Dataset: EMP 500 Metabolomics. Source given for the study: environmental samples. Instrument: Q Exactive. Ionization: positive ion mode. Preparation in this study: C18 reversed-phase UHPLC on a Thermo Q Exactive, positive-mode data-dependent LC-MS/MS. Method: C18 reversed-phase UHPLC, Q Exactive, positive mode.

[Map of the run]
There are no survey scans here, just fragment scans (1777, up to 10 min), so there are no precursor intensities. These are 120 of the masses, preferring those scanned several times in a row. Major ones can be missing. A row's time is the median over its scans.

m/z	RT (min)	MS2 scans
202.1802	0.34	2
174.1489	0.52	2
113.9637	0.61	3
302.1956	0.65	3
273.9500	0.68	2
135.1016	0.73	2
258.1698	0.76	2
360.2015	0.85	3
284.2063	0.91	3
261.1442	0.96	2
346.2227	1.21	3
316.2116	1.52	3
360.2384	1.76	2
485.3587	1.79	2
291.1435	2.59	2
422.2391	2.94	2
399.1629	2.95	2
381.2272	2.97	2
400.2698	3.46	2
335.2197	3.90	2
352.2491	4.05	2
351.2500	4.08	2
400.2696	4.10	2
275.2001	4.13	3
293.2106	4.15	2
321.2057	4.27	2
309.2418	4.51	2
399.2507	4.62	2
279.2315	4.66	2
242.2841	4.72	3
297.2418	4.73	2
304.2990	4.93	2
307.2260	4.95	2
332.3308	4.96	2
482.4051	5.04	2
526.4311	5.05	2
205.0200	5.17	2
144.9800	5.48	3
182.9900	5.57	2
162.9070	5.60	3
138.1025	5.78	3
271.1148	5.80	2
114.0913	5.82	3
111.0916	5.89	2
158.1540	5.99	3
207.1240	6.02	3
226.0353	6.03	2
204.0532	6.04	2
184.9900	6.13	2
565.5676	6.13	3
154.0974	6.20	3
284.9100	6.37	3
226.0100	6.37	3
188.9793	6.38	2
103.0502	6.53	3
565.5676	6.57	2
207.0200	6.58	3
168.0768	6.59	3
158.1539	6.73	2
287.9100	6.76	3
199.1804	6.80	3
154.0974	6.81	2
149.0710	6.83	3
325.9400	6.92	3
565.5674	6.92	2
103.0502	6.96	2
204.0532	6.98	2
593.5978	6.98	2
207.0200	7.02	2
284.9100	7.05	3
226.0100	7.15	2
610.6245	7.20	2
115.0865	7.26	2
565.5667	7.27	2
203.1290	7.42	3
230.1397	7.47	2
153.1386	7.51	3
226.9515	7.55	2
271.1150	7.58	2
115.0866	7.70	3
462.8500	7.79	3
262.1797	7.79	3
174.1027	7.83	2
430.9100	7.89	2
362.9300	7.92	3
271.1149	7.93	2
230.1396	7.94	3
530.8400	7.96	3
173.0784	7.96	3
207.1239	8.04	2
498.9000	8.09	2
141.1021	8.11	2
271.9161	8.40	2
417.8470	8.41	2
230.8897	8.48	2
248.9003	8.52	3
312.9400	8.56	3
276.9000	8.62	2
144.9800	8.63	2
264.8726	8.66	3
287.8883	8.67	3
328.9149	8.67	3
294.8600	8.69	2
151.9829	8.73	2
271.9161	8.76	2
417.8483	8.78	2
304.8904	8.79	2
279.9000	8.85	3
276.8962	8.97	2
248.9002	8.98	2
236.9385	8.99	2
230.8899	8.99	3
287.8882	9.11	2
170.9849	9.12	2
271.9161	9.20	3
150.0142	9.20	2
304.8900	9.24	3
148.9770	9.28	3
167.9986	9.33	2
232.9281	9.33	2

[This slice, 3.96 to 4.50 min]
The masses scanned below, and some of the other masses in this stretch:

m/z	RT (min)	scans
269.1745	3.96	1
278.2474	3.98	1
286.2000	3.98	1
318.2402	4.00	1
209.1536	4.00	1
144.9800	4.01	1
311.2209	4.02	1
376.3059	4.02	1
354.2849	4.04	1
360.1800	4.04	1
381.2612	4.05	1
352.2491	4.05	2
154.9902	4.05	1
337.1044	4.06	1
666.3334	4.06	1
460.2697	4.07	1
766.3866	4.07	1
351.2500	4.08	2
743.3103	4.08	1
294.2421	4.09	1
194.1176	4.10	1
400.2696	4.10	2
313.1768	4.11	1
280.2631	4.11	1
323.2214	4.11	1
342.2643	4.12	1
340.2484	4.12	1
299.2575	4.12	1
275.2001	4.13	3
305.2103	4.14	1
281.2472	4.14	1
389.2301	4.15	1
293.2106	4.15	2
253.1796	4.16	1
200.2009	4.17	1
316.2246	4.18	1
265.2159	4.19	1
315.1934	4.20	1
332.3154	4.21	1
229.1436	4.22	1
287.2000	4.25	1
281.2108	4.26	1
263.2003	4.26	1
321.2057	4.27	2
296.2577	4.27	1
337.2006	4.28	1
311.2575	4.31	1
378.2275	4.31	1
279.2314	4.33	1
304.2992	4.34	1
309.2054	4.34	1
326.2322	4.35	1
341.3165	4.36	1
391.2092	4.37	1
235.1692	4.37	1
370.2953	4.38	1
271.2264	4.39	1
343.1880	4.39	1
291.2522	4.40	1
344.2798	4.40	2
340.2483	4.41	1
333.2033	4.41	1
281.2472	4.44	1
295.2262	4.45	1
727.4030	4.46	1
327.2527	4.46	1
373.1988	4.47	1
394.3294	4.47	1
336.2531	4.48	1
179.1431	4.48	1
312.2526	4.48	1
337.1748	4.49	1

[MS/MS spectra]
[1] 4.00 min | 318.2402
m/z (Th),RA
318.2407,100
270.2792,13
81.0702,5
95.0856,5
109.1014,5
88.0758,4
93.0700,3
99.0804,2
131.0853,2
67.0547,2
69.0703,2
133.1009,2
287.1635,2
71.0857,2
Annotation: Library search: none. No confident formula. Small ions: 109.1014 C8H13+, 95.0856 C7H11+, 93.0700 C7H9+, 88.0758 C4H10NO+, 81.0702 C6H9+, 71.0857 C5H11+, 69.0703 C5H9+, 67.0547 C5H7+.

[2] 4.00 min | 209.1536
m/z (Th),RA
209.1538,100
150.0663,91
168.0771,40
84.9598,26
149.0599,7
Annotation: Ion formula C13H21O2+; adduct and structure open. A better scan would help confirm this.

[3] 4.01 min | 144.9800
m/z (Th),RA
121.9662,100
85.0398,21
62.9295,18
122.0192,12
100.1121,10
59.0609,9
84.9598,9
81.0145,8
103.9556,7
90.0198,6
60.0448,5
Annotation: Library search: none. No confident formula.

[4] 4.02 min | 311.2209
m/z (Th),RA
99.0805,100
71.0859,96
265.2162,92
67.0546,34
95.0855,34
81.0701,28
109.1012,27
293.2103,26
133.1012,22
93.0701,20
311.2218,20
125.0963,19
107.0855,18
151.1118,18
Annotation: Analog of FA 18:3;O; mass difference +15.9949, +O. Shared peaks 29, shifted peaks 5. Formula C18H30O4, [M+H]+. The scaffold is a hypothesis.
Assigned peaks: m/z 67.0546 C5H7+ | m/z 71.0859 C5H11+ | m/z 81.0701 C6H9+ | m/z 93.0701 C7H9+ | m/z 95.0855 C7H11+ | m/z 99.0805 C6H11O+ | m/z 107.0855 C8H11+ | m/z 109.1012 C8H13+ | m/z 125.0963 C8H13O+ | m/z 133.1012 C10H13+ | m/z 151.1118 C10H15O+ | m/z 293.2103 C18H29O3+ (H2O lost) | m/z 311.2218 precursor

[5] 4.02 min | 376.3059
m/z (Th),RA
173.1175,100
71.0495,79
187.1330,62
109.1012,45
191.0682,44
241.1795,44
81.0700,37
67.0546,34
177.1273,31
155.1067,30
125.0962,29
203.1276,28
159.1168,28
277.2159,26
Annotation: Likely formula C20H38O5 ([M+NH4]+, ion C20H42NO5+).
Assigned peaks: m/z 67.0546 C5H7+ | m/z 71.0495 C4H7O+ | m/z 81.0700 C6H9+ | m/z 109.1012 C8H13+ | m/z 125.0962 C8H13O+ | m/z 155.1067 C9H15O2+ | m/z 159.1168 C12H15+ | m/z 173.1175 C9H17O3+ | m/z 177.1273 C12H17O+ | m/z 187.1330 C10H19O3+ | m/z 203.1276 C10H19O4+ | m/z 277.2159 C18H29O2+

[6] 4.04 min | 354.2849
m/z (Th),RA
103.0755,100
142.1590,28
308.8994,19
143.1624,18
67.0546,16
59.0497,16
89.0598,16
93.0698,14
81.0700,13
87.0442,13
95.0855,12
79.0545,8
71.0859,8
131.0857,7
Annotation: Tentative composition C17H40NO6+. Likely class: Organooxygen compounds. A better scan would help confirm this.
Assigned peaks: m/z 59.0497 C3H7O+ | m/z 67.0546 C5H7+ | m/z 71.0859 C5H11+ | m/z 79.0545 C6H7+ | m/z 81.0700 C6H9+ | m/z 87.0442 C4H7O2+ | m/z 89.0598 C4H9O2+ | m/z 93.0698 C7H9+ | m/z 95.0855 C7H11+ | m/z 103.0755 C5H11O2+ | m/z 131.0857 C10H11+

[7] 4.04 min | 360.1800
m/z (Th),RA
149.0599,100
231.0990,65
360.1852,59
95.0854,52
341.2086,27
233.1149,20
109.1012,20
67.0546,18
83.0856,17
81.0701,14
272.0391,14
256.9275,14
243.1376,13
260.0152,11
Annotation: Tentative composition C20H26NO5+.
Assigned peaks: m/z 67.0546 C5H7+ | m/z 81.0701 C6H9+ | m/z 83.0856 C6H11+ | m/z 95.0854 C7H11+ | m/z 109.1012 C8H13+ | m/z 149.0599 C9H9O2+ | m/z 243.1376 C16H19O2+

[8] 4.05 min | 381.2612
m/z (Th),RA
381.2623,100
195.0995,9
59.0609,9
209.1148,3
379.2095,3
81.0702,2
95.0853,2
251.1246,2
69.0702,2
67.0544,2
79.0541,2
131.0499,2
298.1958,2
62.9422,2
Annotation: Appears at about the same time as scan 5, and together they fit one molecule, C20H38O5, as [M+NH4]+ there and [M+Na]+ here. Without that clue: Tentative composition C22H37O5+. A better scan would help confirm this.

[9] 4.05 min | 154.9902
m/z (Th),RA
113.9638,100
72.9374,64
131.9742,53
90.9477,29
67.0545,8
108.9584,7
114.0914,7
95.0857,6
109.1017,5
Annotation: Likely inorganic or metal-containing ion.

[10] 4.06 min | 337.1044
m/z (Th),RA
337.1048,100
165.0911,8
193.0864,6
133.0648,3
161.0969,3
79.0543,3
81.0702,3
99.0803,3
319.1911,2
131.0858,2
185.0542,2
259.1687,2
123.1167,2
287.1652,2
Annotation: Likely formula C18H18O5 ([M+Na]+, ion C18H18NaO5+). A better scan would help confirm this.
Assigned peaks: m/z 79.0543 C6H7+ | m/z 81.0702 C6H9+ | m/z 99.0803 C6H11O+ | m/z 131.0858 C10H11+ | m/z 133.0648 C9H9O+ | m/z 161.0969 C11H13O+ | m/z 165.0911 C10H13O2+ | m/z 193.0864 C11H13O3+ | m/z 337.1048 precursor

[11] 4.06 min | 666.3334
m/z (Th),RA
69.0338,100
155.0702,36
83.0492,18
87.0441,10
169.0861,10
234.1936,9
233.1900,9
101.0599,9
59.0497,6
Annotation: Likely formula C30H48O15 ([M+NH4]+, ion C30H52NO15+).
Assigned peaks: m/z 59.0497 C3H7O+ | m/z 69.0338 C4H5O+ | m/z 83.0492 C5H7O+ | m/z 87.0441 C4H7O2+ | m/z 101.0599 C5H9O2+ | m/z 155.0702 C8H11O3+ | m/z 169.0861 C9H13O3+ | m/z 233.1900 C16H25O+

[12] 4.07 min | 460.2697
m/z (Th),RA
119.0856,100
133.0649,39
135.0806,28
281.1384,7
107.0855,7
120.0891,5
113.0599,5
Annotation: Likely formula C26H34O6 ([M+NH4]+, ion C26H38NO6+).
Assigned peaks: m/z 107.0855 C8H11+ | m/z 113.0599 C6H9O2+ | m/z 119.0856 C9H11+ | m/z 133.0649 C9H9O+ | m/z 135.0806 C9H11O+ | m/z 281.1384 C15H21O5+

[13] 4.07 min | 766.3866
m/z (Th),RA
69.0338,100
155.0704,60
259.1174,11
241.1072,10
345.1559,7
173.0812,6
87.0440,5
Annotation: Tentative composition C35H60NO17+.
Assigned peaks: m/z 69.0338 C4H5O+ | m/z 87.0440 C4H7O2+ | m/z 155.0704 C8H11O3+ | m/z 173.0812 C8H13O4+ | m/z 241.1072 C12H17O5+ | m/z 259.1174 C12H19O6+ | m/z 345.1559 C16H25O8+

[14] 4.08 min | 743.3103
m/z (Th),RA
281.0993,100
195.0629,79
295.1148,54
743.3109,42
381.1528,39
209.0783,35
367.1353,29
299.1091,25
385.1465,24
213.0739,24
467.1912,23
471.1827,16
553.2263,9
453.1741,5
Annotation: Likely formula C33H52O17 ([M+Na]+, ion C33H52NaO17+). Likely class: Carboxylic acids and derivatives.
Possible structures for C33H52O17 [M+Na]+ (probability): COC(=O)CC(C)OC(=O)CC(C)OC(=O)CC(C)OC(=O)CC(C)OC(=O)CC(C)OC(=O)CC(C)OC(=O)CC(C)OC(=O)CC(C)O (in silico) (16%) | not listed (84%)
Assigned peaks: m/z 195.0629 C8H12NaO4+ | m/z 209.0783 C9H14NaO4+ | m/z 213.0739 C8H14NaO5+ | m/z 281.0993 C12H18NaO6+ | m/z 295.1148 C13H20NaO6+ | m/z 299.1091 C12H20NaO7+ | m/z 385.1465 C16H26NaO9+ | m/z 471.1827 C20H32NaO11+ | m/z 743.3109 precursor

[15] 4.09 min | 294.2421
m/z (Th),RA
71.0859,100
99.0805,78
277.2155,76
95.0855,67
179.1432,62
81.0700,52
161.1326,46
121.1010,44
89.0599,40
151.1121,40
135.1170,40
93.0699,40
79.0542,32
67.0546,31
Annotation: Tentatively the lipid FA 18:3;O amide (C18H31NO2, [M+H]+).
Assigned peaks: m/z 67.0546 C5H7+ | m/z 71.0859 C5H11+ | m/z 79.0542 C6H7+ | m/z 81.0700 C6H9+ | m/z 93.0699 C7H9+ | m/z 95.0855 C7H11+ | m/z 99.0805 C6H11O+ | m/z 121.1010 C9H13+ | m/z 135.1170 C10H15+ | m/z 151.1121 C10H15O+ | m/z 161.1326 C12H17+ | m/z 179.1432 C12H19O+ | m/z 277.2155 C18H29O2+ (NH3 lost)

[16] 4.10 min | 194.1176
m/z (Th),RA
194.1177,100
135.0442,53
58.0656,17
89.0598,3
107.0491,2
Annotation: Likely formula C11H16NO2 ([M]+, ion C11H16NO2+).
Possible structures for C11H16NO2 [M]+ (probability): (4-carboxyphenyl)methyl-trimethylazanium, C[N+](C)(C)Cc1ccc(C(=O)O)cc1 (57%) | (3-carboxyphenyl)methyl-trimethylazanium, C[N+](C)(C)Cc1cccc(C(=O)O)c1 (6%) | not listed (37%)
Assigned peaks: m/z 58.0656 C3H8N+ | m/z 107.0491 C7H7O+ (C4H9NO lost) | m/z 135.0442 C8H7O2+ (C3H9N lost) | m/z 194.1177 precursor

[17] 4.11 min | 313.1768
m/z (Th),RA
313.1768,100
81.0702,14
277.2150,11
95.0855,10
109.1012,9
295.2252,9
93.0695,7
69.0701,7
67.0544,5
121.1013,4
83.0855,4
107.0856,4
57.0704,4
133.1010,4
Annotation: Ion formula C18H26NaO3+; adduct and structure open. Another ion of the same compound would help confirm this.
Assigned peaks: m/z 57.0704 C4H9+ | m/z 67.0544 C5H7+ | m/z 69.0701 C5H9+ | m/z 81.0702 C6H9+ | m/z 83.0855 C6H11+ | m/z 93.0695 C7H9+ | m/z 95.0855 C7H11+ | m/z 107.0856 C8H11+ | m/z 109.1012 C8H13+ | m/z 121.1013 C9H13+ | m/z 133.1010 C10H13+ | m/z 313.1768 precursor

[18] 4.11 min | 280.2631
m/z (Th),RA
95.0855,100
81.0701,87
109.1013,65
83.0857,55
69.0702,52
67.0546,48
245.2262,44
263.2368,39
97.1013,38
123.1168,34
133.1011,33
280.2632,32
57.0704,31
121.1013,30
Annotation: Tentatively the lipid FA 18:2 amide (C18H33NO, [M+H]+).
Assigned peaks: m/z 57.0704 C4H9+ | m/z 67.0546 C5H7+ | m/z 69.0702 C5H9+ | m/z 81.0701 C6H9+ | m/z 83.0857 C6H11+ | m/z 95.0855 C7H11+ | m/z 97.1013 C7H13+ | m/z 109.1013 C8H13+ | m/z 121.1013 C9H13+ | m/z 123.1168 C9H15+ | m/z 133.1011 C10H13+ | m/z 245.2262 C18H29+ (H2O + NH3 lost) | m/z 263.2368 C18H31O+ (NH3 lost) | m/z 280.2632 precursor

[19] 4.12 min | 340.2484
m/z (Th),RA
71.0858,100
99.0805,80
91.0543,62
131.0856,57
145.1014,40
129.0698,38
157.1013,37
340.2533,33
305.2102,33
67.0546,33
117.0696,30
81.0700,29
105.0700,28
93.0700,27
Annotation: Likely formula C19H30O4 ([M+NH4]+, ion C19H34NO4+). A better scan would help confirm this.
Assigned peaks: m/z 67.0546 C5H7+ | m/z 71.0858 C5H11+ | m/z 81.0700 C6H9+ | m/z 91.0543 C7H7+ | m/z 93.0700 C7H9+ | m/z 99.0805 C6H11O+ | m/z 105.0700 C8H9+ | m/z 117.0696 C9H9+ | m/z 129.0698 C10H9+ | m/z 131.0856 C10H11+ | m/z 145.1014 C11H13+ | m/z 157.1013 C12H13+ | m/z 305.2102 C19H29O3+ (H2O + NH3 lost)

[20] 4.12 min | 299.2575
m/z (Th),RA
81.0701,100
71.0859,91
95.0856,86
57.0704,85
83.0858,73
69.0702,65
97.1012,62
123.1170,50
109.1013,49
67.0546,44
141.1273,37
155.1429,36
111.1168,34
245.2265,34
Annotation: Likely formula C18H34O3 ([M+H]+, ion C18H35O3+).
Assigned peaks: m/z 57.0704 C4H9+ | m/z 67.0546 C5H7+ | m/z 69.0702 C5H9+ | m/z 71.0859 C5H11+ | m/z 81.0701 C6H9+ | m/z 83.0858 C6H11+ | m/z 95.0856 C7H11+ | m/z 97.1012 C7H13+ | m/z 109.1013 C8H13+ | m/z 111.1168 C8H15+ | m/z 123.1170 C9H15+ | m/z 141.1273 C9H17O+ | m/z 155.1429 C10H19O+ | m/z 245.2265 C18H29+ (3 H2O lost)

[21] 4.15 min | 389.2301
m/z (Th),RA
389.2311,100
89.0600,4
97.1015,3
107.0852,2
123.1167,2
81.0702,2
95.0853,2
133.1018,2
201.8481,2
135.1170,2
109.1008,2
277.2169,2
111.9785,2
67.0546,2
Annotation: Tentative composition C23H33O5+. A better scan would help confirm this.
Assigned peaks: m/z 67.0546 C5H7+ | m/z 81.0702 C6H9+ | m/z 95.0853 C7H11+ | m/z 97.1015 C7H13+ | m/z 107.0852 C8H11+ | m/z 109.1008 C8H13+ | m/z 111.9785 C4O4+• | m/z 123.1167 C9H15+ | m/z 133.1018 C10H13+ | m/z 135.1170 C10H15+ | m/z 277.2169 C18H29O2+ | m/z 389.2311 precursor

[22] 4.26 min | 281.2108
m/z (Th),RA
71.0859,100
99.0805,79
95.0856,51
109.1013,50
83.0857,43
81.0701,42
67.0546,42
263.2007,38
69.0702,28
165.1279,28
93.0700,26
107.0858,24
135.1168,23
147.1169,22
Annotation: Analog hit: FA 18:2;O | [M+H-H2O]+ | delta +1.9793 | +O -CH2. (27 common, 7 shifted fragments) Ion formula C17H29O3+. The link is tentative.
Assigned peaks: m/z 67.0546 C5H7+ | m/z 69.0702 C5H9+ | m/z 71.0859 C5H11+ | m/z 81.0701 C6H9+ | m/z 83.0857 C6H11+ | m/z 93.0700 C7H9+ | m/z 95.0856 C7H11+ | m/z 99.0805 C6H11O+ | m/z 107.0858 C8H11+ | m/z 109.1013 C8H13+ | m/z 135.1168 C10H15+ | m/z 147.1169 C11H15+ | m/z 165.1279 C11H17O+ | m/z 263.2007 C17H27O2+ (H2O lost)

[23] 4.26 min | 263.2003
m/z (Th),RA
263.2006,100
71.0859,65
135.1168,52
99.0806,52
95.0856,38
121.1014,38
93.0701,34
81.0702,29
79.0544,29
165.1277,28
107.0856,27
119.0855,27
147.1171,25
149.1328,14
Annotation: Ion formula C17H27O2+; adduct and structure open.
Assigned peaks: m/z 71.0859 C5H11+ | m/z 79.0544 C6H7+ | m/z 81.0702 C6H9+ | m/z 93.0701 C7H9+ | m/z 95.0856 C7H11+ | m/z 99.0806 C6H11O+ | m/z 107.0856 C8H11+ | m/z 119.0855 C9H11+ | m/z 121.1014 C9H13+ | m/z 135.1168 C10H15+ | m/z 147.1171 C11H15+ | m/z 149.1328 C11H17+ | m/z 165.1277 C11H17O+ (C6H10O lost) | m/z 263.2006 precursor

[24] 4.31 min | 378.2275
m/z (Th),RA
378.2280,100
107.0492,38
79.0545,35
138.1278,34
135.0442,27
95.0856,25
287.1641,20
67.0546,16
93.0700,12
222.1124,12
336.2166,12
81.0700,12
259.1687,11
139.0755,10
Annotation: Tentative composition C21H32NO5+.
Assigned peaks: m/z 67.0546 C5H7+ | m/z 79.0545 C6H7+ | m/z 81.0700 C6H9+ | m/z 93.0700 C7H9+ | m/z 95.0856 C7H11+ | m/z 107.0492 C7H7O+ | m/z 135.0442 C8H7O2+ | m/z 138.1278 C9H16N+ | m/z 139.0755 C8H11O2+ | m/z 222.1124 C12H16NO3+ | m/z 259.1687 C17H23O2+ | m/z 287.1641 C18H23O3+ (C3H9NO2 lost) | m/z 336.2166 C19H30NO4+ (C2H2O lost) | m/z 378.2280 precursor

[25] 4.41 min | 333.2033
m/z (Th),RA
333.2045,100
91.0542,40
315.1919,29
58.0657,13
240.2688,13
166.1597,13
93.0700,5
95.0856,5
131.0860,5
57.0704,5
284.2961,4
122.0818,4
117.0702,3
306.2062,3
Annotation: Likely formula C18H30O4 ([M+Na]+, ion C18H30NaO4+). A better scan would help confirm this.
Assigned peaks: m/z 57.0704 C4H9+ | m/z 91.0542 C7H7+ | m/z 93.0700 C7H9+ | m/z 95.0856 C7H11+ | m/z 117.0702 C9H9+ | m/z 131.0860 C10H11+ | m/z 315.1919 C18H28NaO3+ (H2O lost) | m/z 333.2045 precursor

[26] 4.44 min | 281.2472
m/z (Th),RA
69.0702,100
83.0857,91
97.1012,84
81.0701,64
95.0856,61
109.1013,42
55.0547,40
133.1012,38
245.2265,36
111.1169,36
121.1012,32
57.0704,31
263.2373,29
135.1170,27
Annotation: Ion formula C18H33O2+; adduct and structure open. Likely class: Fatty Acyls.
Assigned peaks: m/z 55.0547 C4H7+ | m/z 57.0704 C4H9+ | m/z 69.0702 C5H9+ | m/z 81.0701 C6H9+ | m/z 83.0857 C6H11+ | m/z 95.0856 C7H11+ | m/z 97.1012 C7H13+ | m/z 109.1013 C8H13+ | m/z 111.1169 C8H15+ | m/z 121.1012 C9H13+ | m/z 133.1012 C10H13+ | m/z 135.1170 C10H15+ | m/z 245.2265 C18H29+ (2 H2O lost) | m/z 263.2373 C18H31O+ (H2O lost)

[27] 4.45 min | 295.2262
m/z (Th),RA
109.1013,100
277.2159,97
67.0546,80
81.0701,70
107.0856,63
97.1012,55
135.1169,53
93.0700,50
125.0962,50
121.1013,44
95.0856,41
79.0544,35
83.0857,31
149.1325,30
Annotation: Ion formula C18H31O3+; adduct and structure open.
Assigned peaks: m/z 67.0546 C5H7+ | m/z 79.0544 C6H7+ | m/z 81.0701 C6H9+ | m/z 83.0857 C6H11+ | m/z 93.0700 C7H9+ | m/z 95.0856 C7H11+ | m/z 97.1012 C7H13+ | m/z 107.0856 C8H11+ | m/z 109.1013 C8H13+ | m/z 121.1013 C9H13+ | m/z 125.0962 C8H13O+ | m/z 135.1169 C10H15+ | m/z 149.1325 C11H17+ | m/z 277.2159 C18H29O2+ (H2O lost)

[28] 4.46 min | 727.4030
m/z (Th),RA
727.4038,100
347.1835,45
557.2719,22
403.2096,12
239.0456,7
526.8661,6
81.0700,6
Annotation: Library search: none. Candidate ion formulas, none certain: C34H64O14P+, score 0.26; C39H60NaO11+, score 0.08. Small ions: 81.0700 C6H9+.

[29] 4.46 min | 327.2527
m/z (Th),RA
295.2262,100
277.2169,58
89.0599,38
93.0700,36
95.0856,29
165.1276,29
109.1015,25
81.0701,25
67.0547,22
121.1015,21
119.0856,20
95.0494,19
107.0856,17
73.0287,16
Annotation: Likely formula C19H34O4 ([M+H]+, ion C19H35O4+).
Assigned peaks: m/z 67.0547 C5H7+ | m/z 73.0287 C3H5O2+ | m/z 81.0701 C6H9+ | m/z 93.0700 C7H9+ | m/z 95.0494 C6H7O+ | m/z 95.0856 C7H11+ | m/z 107.0856 C8H11+ | m/z 109.1015 C8H13+ | m/z 119.0856 C9H11+ | m/z 121.1015 C9H13+ | m/z 165.1276 C11H17O+ | m/z 277.2169 C18H29O2+ | m/z 295.2262 C18H31O3+ (CH4O lost)

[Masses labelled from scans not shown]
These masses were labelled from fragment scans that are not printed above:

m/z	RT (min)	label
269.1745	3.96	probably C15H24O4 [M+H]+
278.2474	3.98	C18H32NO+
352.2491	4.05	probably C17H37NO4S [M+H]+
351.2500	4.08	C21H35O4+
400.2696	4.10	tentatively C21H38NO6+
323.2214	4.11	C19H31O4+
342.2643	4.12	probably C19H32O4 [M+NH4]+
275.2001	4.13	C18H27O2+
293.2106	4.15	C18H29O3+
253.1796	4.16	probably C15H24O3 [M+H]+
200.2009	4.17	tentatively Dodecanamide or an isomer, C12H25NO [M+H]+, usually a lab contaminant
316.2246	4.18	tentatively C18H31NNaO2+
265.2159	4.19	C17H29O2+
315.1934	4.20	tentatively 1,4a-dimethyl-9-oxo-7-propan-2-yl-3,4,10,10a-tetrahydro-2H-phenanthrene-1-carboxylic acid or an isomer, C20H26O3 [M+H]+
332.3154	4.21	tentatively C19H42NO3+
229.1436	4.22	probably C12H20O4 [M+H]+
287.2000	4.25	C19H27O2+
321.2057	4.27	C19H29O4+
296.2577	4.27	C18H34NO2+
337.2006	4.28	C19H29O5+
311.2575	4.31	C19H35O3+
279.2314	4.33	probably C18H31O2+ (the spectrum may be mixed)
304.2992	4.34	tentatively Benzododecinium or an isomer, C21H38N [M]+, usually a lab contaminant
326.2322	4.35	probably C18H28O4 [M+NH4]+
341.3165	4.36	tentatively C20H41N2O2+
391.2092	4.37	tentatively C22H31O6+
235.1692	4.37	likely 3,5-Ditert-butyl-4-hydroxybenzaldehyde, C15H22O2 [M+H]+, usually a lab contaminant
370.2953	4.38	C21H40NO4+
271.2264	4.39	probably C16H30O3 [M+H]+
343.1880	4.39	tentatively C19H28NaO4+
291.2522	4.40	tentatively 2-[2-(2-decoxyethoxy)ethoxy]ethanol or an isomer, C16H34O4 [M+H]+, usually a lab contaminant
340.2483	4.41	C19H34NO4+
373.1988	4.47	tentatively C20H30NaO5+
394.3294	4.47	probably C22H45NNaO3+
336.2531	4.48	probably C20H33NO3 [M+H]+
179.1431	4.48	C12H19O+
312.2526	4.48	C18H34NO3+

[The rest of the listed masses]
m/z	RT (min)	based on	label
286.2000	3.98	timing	probably [M+NH4]+ of the molecule that gives 269.1745 (C15H24O4)
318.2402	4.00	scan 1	unknown
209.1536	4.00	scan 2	probably C13H21O2+
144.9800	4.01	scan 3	unknown
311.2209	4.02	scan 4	probably C18H30O4 [M+H]+
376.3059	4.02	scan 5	probably C20H38O5 [M+NH4]+
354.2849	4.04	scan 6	tentatively C17H40NO6+
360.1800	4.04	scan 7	tentatively C20H26NO5+
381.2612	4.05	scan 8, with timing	tentatively C22H37O5+, though it may just be [M+Na]+ of the molecule that gives 376.3059 (C20H38O5)
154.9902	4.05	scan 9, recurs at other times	probably an inorganic or metal-containing ion (perhaps background, or a peak's tail)
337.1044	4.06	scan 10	probably C18H18O5 [M+Na]+
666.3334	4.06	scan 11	probably C30H48O15 [M+NH4]+
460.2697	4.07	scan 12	probably C26H34O6 [M+NH4]+
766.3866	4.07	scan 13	tentatively C35H60NO17+
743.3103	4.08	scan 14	probably C33H52O17 [M+Na]+
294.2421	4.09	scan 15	tentatively FA 18:3;O amide, C18H31NO2 [M+H]+
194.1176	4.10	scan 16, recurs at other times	probably C11H16NO2 [M]+ (perhaps background, or a peak's tail)
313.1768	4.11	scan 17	probably C18H26NaO3+
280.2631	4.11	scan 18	tentatively FA 18:2 amide, C18H33NO [M+H]+
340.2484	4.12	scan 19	probably C19H30O4 [M+NH4]+
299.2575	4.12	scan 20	probably C18H34O3 [M+H]+
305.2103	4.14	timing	probably [M+H-H2O]+ of the molecule that gives 340.2484 (C19H30O4)
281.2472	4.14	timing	probably [M+H-H2O]+ of the molecule that gives 299.2575 (C18H34O3)
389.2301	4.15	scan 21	tentatively C23H33O5+
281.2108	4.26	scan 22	C17H29O3+
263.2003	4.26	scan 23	C17H27O2+
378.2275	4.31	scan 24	tentatively C21H32NO5+
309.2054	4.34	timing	probably [M+H]+ of the molecule that gives 326.2322 (C18H28O4)
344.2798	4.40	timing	probably [M+NH4]+ of the molecule that gives 327.2527 (C19H34O4)
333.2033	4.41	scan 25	probably C18H30O4 [M+Na]+
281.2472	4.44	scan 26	C18H33O2+
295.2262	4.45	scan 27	C18H31O3+
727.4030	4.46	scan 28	unknown
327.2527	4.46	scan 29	probably C19H34O4 [M+H]+
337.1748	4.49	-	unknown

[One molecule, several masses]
- At 3.96 min, 2 masses probably come from one molecule, C15H24O4: 269.1745 [M+H]+ and 286.2000 [M+NH4]+.
- At 4.12 min, 2 masses probably come from one molecule, C19H30O4: 340.2484 [M+NH4]+ and 305.2103 [M+H-H2O]+.
- At 4.12 min, 2 masses probably come from one molecule, C18H34O3: 299.2575 [M+H]+ and 281.2472 [M+H-H2O]+.
- At 4.35 min, 2 masses probably come from one molecule, C18H28O4: 326.2322 [M+NH4]+ and 309.2054 [M+H]+.
- At 4.46 min, 2 masses probably come from one molecule, C19H34O4: 327.2527 [M+H]+ and 344.2798 [M+NH4]+.